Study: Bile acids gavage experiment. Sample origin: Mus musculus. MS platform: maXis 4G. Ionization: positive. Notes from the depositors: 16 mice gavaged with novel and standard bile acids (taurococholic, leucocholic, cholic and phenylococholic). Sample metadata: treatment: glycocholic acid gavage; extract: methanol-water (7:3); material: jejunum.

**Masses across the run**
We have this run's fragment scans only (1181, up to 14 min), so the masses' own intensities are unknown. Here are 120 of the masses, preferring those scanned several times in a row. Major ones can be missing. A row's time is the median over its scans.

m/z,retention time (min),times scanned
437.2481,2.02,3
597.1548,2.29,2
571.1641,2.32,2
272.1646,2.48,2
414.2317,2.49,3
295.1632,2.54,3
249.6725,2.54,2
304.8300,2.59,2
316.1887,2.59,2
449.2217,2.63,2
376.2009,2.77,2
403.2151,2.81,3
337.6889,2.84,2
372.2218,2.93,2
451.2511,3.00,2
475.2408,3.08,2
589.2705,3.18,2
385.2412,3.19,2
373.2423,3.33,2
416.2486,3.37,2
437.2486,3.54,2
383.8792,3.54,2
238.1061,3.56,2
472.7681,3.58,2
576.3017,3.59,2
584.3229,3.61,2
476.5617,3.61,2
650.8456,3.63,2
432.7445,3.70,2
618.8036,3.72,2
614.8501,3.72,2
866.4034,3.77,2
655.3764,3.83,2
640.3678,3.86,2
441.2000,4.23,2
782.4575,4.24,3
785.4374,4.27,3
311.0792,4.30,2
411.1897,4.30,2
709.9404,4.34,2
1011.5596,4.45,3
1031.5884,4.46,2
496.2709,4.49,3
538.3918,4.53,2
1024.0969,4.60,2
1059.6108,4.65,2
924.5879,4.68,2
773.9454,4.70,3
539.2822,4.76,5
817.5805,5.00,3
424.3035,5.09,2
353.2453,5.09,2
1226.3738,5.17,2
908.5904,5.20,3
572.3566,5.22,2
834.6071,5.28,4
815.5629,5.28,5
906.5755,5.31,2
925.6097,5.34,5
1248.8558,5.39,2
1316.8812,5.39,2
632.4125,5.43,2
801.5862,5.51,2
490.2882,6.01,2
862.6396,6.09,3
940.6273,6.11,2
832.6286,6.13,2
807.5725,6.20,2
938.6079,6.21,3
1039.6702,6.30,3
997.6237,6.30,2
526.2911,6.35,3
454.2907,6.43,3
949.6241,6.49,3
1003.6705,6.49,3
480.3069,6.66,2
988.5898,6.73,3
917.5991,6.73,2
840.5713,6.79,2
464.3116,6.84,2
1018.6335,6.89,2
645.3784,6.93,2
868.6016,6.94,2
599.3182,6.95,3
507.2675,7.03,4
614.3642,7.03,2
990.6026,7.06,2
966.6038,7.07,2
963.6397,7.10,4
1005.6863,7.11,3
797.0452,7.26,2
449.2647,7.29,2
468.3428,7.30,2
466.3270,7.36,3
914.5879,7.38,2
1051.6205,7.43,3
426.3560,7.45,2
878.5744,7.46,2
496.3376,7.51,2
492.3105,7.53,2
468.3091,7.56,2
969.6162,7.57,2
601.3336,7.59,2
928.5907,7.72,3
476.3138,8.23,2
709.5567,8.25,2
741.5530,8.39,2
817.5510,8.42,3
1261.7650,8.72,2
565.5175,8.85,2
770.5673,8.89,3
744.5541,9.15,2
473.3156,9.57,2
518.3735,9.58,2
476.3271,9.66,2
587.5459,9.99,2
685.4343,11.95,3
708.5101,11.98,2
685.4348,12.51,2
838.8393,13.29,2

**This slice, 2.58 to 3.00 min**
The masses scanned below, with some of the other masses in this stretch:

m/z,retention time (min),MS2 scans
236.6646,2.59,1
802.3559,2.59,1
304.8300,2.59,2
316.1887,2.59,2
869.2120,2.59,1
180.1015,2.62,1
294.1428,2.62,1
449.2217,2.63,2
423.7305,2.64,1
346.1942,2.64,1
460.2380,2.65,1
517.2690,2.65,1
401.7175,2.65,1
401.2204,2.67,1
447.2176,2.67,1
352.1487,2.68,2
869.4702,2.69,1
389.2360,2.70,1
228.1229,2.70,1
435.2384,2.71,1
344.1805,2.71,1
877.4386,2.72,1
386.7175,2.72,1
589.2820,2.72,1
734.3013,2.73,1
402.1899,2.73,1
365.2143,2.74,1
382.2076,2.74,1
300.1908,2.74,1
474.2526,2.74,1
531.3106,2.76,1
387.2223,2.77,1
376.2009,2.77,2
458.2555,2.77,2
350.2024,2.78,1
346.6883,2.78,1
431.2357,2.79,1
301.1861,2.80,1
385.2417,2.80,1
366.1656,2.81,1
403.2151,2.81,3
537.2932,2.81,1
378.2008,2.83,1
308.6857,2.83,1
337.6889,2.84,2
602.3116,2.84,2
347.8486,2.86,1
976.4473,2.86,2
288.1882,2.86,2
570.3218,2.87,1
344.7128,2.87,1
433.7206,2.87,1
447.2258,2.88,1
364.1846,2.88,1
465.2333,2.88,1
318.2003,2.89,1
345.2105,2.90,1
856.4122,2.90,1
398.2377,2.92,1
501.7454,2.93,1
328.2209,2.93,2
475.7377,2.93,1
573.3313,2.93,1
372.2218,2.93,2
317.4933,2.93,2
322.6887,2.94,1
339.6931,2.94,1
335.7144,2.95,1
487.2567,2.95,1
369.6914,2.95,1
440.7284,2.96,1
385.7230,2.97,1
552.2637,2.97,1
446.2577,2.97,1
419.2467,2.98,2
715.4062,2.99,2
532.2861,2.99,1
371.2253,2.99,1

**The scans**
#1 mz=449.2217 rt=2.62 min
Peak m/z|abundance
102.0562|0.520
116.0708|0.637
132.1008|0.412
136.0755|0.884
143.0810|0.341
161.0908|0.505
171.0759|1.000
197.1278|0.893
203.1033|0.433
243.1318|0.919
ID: Fragments: 197.1278 C10H17N2O2+, 171.0759 C7H11N2O3+. Ion formula probably C18H33N4O9+. Estimated probability 0.51.

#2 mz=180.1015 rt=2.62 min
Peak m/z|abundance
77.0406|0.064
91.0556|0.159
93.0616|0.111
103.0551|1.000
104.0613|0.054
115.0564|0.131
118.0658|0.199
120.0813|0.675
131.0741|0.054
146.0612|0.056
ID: Neutral losses: C2H4O2 to 120.0813. Ion formula probably C10H14NO2+. Possibly formed in the source. Estimated probability 0.56.

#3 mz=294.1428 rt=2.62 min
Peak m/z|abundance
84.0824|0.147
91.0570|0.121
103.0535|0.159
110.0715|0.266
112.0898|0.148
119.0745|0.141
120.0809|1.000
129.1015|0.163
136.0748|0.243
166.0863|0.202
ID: Likely formula C14H19N3O4 ([M+H]+, ion C14H20N3O4+). A better scan would help confirm this. Estimated probability 0.90.

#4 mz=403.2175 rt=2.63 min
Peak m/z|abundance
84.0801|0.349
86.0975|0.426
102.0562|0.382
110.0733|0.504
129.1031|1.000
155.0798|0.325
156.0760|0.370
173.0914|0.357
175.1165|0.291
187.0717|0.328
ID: Ion formula probably C17H31N4O7+. A better scan would help confirm this. Estimated probability 0.73.

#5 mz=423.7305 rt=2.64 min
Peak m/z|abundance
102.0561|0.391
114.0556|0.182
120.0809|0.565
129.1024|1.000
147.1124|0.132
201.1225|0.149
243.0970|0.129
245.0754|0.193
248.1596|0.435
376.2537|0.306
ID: Fragments with one fitting formula: 147.1124 C6H15N2O2+, 120.0809 C8H10N+, 114.0556 C5H8NO2+. Often a marker: 120.0809 (phenylalanine immonium); isomers are possible. No confident formula. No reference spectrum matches.

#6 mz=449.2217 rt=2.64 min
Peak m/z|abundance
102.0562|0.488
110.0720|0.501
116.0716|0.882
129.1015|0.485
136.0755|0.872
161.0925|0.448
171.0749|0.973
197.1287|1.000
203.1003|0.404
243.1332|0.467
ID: Ion formula probably C18H33N4O9+. Estimated probability 0.51.

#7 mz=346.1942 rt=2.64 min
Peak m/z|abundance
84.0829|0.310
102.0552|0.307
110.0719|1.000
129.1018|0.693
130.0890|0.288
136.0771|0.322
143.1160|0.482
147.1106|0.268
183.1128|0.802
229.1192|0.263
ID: Neutral losses: C8H13NO5 to 143.1160. Likely formula C15H27N3O6 ([M+H]+, ion C15H28N3O6+). A better scan would help confirm this. Estimated probability 0.84.
Candidates for C15H27N3O6 [M+H]+, with the chance of each:
Glu-Val-Val, CC(C)C(NC(=O)C(NC(=O)C(N)CCC(=O)O)C(C)C)C(=O)O 0.30
none of these 0.70

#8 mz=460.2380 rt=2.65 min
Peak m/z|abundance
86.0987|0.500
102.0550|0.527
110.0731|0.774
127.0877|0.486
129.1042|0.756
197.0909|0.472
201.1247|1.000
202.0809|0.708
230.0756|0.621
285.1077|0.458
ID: Likely formula C19H33N5O8 ([M+H]+, ion C19H34N5O8+). A better scan would help confirm this. Estimated probability 0.70.
Candidates for C19H33N5O8 [M+H]+, with the chance of each:
CC(C)CC(NC(=O)C(CC(=O)O)NC(=O)C(CC(N)=O)NC(=O)C(N)C(C)C)C(=O)O 0.14
CCC(C)C(NC(=O)C(CC(=O)O)NC(=O)C(CC(N)=O)NC(=O)C(N)C(C)C)C(=O)O (in silico) 0.03
none of these 0.83

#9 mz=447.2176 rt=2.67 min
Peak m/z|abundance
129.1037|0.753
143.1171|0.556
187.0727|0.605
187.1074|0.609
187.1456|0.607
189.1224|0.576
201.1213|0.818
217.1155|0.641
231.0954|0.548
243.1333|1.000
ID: No confident formula. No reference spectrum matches.

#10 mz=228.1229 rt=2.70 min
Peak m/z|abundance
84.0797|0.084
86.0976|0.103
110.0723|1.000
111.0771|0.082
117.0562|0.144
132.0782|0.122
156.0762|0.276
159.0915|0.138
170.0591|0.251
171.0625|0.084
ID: Fragments with one fitting formula: 159.0915 C10H11N2+, 156.0762 C6H10N3O2+, 84.0797 C5H10N+. Candidate ion formulas, none certain: C12H14N5+, score 0.27; C11H18NO4+, score 0.10. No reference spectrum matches.

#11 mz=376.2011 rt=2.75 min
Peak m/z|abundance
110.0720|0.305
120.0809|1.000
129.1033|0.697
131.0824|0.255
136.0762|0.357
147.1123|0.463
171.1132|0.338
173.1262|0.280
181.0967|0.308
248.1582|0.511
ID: Fragments with one fitting formula: 147.1123 C6H15N2O2+, 136.0762 C8H10NO+, 129.1033 C6H13N2O+, 120.0809 C8H10N+. Often a marker: 136.0762 (tyrosine immonium), 120.0809 (phenylalanine immonium); isomers are possible. No confident formula. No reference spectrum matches.

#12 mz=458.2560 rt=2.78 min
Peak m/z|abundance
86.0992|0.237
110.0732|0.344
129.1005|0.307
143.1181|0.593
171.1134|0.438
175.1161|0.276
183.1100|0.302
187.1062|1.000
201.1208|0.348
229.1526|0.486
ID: Ion formula probably C23H40NO6S+. The call may need more than this one scan. Some main peaks are unassigned, so the spectrum may be mixed.

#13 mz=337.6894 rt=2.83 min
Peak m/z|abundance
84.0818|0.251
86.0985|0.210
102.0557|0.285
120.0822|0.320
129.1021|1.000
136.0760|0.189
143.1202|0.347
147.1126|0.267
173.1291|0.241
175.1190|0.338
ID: Fragments with one fitting formula: 136.0760 C8H10NO+, 102.0557 C4H8NO2+, 84.0818 C5H10N+. Often a marker: 136.0760 (tyrosine immonium), 84.0818 (lysine or pipecolate immonium); isomers are possible. No confident formula. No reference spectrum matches.

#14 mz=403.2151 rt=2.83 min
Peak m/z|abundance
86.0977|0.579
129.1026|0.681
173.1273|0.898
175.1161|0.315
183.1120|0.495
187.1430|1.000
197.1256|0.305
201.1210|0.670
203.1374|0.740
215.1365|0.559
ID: Fragments with one fitting formula: 129.1026 C6H13N2O+. No confident formula. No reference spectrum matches.

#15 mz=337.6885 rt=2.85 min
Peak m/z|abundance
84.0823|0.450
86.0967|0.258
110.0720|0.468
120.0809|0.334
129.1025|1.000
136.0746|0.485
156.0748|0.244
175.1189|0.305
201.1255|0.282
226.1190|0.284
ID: Fragments with one fitting formula: 120.0809 C8H10N+, 86.0967 C5H12N+. Often a marker: 120.0809 (phenylalanine immonium), 86.0967 (leucine or isoleucine immonium); isomers are possible. No confident formula. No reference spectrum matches.

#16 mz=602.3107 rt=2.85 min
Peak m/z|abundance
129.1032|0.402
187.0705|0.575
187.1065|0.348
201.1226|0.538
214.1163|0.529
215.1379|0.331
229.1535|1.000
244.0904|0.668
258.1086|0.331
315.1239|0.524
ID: Likely formula C25H43N7O10 ([M+H]+, ion C25H44N7O10+). A better scan would help confirm this. Estimated probability 0.86.

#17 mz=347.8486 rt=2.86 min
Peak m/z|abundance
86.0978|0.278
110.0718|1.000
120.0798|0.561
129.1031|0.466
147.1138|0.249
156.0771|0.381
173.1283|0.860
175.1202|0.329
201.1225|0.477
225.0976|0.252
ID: Fragments with one fitting formula: 129.1031 C6H13N2O+. No confident formula. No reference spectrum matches.

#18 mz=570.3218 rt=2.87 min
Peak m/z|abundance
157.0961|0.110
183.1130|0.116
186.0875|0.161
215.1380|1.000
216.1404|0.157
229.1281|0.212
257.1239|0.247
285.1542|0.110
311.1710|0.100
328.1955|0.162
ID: Assigned product ions: 215.1380 C10H19N2O3+, 186.0875 C7H12N3O3+, 183.1130 C9H15N2O2+. Likely formula C25H43N7O8 ([M+H]+, ion C25H44N7O8+). Estimated probability 0.73.

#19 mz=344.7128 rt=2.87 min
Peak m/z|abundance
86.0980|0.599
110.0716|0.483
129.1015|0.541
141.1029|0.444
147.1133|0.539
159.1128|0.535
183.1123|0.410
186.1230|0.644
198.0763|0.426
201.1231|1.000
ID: Fragments with one fitting formula: 141.1029 C7H13N2O+. No confident formula. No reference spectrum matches.

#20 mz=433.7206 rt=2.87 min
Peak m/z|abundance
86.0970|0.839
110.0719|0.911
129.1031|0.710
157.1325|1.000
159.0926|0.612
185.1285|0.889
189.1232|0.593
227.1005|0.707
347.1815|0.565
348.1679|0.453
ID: Fragments with one fitting formula: 129.1031 C6H13N2O+, 86.0970 C5H12N+. Often a marker: 86.0970 (leucine or isoleucine immonium); isomers are possible. No confident formula. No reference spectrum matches.

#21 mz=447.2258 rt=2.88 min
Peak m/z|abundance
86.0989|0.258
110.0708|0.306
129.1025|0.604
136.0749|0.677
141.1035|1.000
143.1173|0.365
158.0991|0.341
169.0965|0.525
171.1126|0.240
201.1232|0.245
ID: Fragments with one fitting formula: 110.0708 C5H8N3+. Often a marker: 110.0708 (histidine immonium); isomers are possible. No confident formula. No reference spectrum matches.

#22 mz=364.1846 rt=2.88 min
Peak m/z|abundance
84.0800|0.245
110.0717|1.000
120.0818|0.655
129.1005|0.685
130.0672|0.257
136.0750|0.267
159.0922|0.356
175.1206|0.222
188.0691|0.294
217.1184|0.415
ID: Fragments with one fitting formula: 120.0818 C8H10N+, 84.0800 C5H10N+. Often a marker: 120.0818 (phenylalanine immonium), 84.0800 (lysine or pipecolate immonium); isomers are possible. No confident formula. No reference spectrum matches.

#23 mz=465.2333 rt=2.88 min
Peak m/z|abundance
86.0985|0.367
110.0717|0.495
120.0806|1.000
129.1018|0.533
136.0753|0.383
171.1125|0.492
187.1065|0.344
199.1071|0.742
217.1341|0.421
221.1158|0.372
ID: Ion formula probably C22H33N4O7+. The call may need more than this one scan. Estimated probability 0.60.

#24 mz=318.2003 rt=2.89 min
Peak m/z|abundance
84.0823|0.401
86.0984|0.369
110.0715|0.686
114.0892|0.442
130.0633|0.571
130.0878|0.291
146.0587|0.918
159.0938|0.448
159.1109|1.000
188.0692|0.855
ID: No confident formula. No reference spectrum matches.

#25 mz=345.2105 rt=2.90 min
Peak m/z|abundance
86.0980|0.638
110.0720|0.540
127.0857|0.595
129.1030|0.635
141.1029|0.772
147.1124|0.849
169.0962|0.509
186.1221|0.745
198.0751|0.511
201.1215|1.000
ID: Likely formula C15H28N4O5 ([M+H]+, ion C15H29N4O5+). A better scan would help confirm this. Estimated probability 0.85.
Candidates for C15H28N4O5 [M+H]+, with the chance of each:
Asn-Leu-Val, CC(C)CC(NC(=O)C(N)CC(N)=O)C(=O)NC(C(=O)O)C(C)C 0.05
Asn-Val-Leu, CC(C)CC(NC(=O)C(NC(=O)C(N)CC(N)=O)C(C)C)C(=O)O 0.04
Leu-Asn-Val, CC(C)CC(N)C(=O)NC(CC(N)=O)C(=O)NC(C(=O)O)C(C)C 0.03
none of these 0.88

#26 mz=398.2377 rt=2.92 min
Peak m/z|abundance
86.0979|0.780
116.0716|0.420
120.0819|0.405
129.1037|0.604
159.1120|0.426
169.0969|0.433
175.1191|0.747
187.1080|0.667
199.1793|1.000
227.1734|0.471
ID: Fragments with one fitting formula: 116.0716 C5H10NO2+. No confident formula. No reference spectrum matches.

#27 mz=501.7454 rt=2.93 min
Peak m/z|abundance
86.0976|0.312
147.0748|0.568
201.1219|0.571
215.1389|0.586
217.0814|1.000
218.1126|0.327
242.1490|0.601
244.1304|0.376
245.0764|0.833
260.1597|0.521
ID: No confident formula. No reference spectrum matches.

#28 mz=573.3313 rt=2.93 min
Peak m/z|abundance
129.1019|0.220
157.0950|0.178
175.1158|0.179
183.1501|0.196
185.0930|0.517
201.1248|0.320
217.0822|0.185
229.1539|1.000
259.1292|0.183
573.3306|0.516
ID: No confident formula. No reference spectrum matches.

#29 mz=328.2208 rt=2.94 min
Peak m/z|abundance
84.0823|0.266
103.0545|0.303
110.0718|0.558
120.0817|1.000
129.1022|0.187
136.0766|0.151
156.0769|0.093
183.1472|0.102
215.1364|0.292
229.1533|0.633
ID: Likely formula C16H29N3O4 ([M+H]+, ion C16H30N3O4+). A better scan would help confirm this. Estimated probability 0.81.

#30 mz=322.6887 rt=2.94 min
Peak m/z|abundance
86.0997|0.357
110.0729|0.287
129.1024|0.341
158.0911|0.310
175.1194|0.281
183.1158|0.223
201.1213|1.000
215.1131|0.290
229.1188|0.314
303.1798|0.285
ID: No confident formula. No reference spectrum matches.

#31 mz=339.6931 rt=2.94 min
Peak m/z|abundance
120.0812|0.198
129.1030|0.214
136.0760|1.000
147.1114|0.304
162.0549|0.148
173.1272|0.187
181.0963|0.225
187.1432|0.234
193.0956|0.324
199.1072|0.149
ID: Fragments with one fitting formula: 136.0760 C8H10NO+, 129.1030 C6H13N2O+, 120.0812 C8H10N+. Often a marker: 136.0760 (tyrosine immonium), 120.0812 (phenylalanine immonium); isomers are possible. No confident formula. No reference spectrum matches.

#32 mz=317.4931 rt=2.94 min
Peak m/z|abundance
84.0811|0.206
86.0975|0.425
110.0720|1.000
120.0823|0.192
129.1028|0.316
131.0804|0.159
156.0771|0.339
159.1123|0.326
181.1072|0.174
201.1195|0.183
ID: Fragments with one fitting formula: 84.0811 C5H10N+. Often a marker: 84.0811 (lysine or pipecolate immonium); isomers are possible. No confident formula. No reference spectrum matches.

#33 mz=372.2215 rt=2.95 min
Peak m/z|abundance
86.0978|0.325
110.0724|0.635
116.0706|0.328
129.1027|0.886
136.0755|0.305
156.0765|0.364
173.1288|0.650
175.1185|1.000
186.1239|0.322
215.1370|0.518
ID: Fragments with one fitting formula: 129.1027 C6H13N2O+, 116.0706 C5H10NO2+. No confident formula. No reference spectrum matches.

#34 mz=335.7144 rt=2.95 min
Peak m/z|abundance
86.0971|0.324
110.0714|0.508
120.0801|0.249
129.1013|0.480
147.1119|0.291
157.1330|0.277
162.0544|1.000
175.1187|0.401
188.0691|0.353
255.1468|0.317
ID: Fragments with one fitting formula: 120.0801 C8H10N+, 86.0971 C5H12N+. Often a marker: 120.0801 (phenylalanine immonium), 86.0971 (leucine or isoleucine immonium); isomers are possible. No confident formula. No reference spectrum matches.

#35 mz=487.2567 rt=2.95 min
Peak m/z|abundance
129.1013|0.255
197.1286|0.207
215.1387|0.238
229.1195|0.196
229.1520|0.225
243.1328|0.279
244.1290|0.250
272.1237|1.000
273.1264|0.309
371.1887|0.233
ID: No confident formula. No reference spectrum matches.

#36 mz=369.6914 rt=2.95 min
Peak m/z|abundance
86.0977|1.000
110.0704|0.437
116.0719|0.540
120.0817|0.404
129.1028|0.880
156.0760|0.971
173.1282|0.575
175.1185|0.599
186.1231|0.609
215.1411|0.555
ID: Fragments with one fitting formula: 156.0760 C6H10N3O2+, 129.1028 C6H13N2O+, 120.0817 C8H10N+. Often a marker: 120.0817 (phenylalanine immonium); isomers are possible. No confident formula. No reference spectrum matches.

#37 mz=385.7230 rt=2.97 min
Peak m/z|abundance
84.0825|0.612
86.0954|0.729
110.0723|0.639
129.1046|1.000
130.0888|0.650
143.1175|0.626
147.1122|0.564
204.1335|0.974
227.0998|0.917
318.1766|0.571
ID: Fragments with one fitting formula: 147.1122 C6H15N2O2+. No confident formula. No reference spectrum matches.

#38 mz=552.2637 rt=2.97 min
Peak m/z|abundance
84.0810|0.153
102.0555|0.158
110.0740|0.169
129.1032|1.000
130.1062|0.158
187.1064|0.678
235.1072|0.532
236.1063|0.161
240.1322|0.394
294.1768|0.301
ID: Ion formula probably C23H39N5NaO9+. This ion alone may not settle the call. Estimated probability 0.52.

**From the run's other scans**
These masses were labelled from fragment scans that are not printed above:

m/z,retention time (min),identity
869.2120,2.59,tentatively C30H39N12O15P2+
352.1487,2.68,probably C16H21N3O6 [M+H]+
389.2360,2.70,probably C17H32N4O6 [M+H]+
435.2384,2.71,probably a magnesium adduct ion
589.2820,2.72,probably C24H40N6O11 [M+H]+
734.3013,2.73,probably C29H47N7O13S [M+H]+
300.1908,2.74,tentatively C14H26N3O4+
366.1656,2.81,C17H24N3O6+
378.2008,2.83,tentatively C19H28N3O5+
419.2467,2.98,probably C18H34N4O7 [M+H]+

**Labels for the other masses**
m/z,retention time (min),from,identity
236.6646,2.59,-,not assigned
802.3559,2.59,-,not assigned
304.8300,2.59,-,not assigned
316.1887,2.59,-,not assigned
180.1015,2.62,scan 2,tentatively C10H14NO2+
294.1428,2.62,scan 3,probably C14H19N3O4 [M+H]+
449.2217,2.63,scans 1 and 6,tentatively C18H33N4O9+
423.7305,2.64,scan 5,not assigned
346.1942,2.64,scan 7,probably C15H27N3O6 [M+H]+
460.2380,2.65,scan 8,probably C19H33N5O8 [M+H]+
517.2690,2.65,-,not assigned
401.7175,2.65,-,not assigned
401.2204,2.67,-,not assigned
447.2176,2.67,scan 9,not assigned
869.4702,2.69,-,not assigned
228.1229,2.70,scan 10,not assigned
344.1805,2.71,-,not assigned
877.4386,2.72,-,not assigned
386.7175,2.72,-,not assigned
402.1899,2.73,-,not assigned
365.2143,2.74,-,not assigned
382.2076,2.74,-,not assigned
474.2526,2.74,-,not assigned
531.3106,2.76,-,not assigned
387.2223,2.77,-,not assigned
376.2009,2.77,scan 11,not assigned
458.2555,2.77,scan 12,tentatively C23H40NO6S+ (the spectrum may be mixed)
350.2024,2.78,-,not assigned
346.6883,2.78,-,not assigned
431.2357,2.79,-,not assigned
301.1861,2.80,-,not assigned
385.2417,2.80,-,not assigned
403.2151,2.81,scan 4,tentatively C17H31N4O7+
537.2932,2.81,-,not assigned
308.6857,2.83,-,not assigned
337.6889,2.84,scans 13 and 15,not assigned
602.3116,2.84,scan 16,probably C25H43N7O10 [M+H]+
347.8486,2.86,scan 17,not assigned
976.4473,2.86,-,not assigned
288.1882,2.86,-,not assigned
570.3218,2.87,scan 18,probably C25H43N7O8 [M+H]+
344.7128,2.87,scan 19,not assigned
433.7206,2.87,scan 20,not assigned
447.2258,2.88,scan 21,not assigned
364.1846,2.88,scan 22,not assigned
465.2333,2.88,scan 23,tentatively C22H33N4O7+
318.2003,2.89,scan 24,not assigned
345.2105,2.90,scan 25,probably C15H28N4O5 [M+H]+
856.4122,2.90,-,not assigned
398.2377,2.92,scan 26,not assigned
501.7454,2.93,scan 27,not assigned
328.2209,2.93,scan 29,probably C16H29N3O4 [M+H]+
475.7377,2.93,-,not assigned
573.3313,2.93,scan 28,not assigned
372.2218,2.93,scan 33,not assigned
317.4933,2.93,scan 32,not assigned
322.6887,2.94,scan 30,not assigned
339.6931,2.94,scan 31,not assigned
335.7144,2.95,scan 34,not assigned
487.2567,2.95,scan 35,not assigned
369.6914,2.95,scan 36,not assigned
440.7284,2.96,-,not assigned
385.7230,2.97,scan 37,not assigned
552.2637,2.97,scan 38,tentatively C23H39N5NaO9+
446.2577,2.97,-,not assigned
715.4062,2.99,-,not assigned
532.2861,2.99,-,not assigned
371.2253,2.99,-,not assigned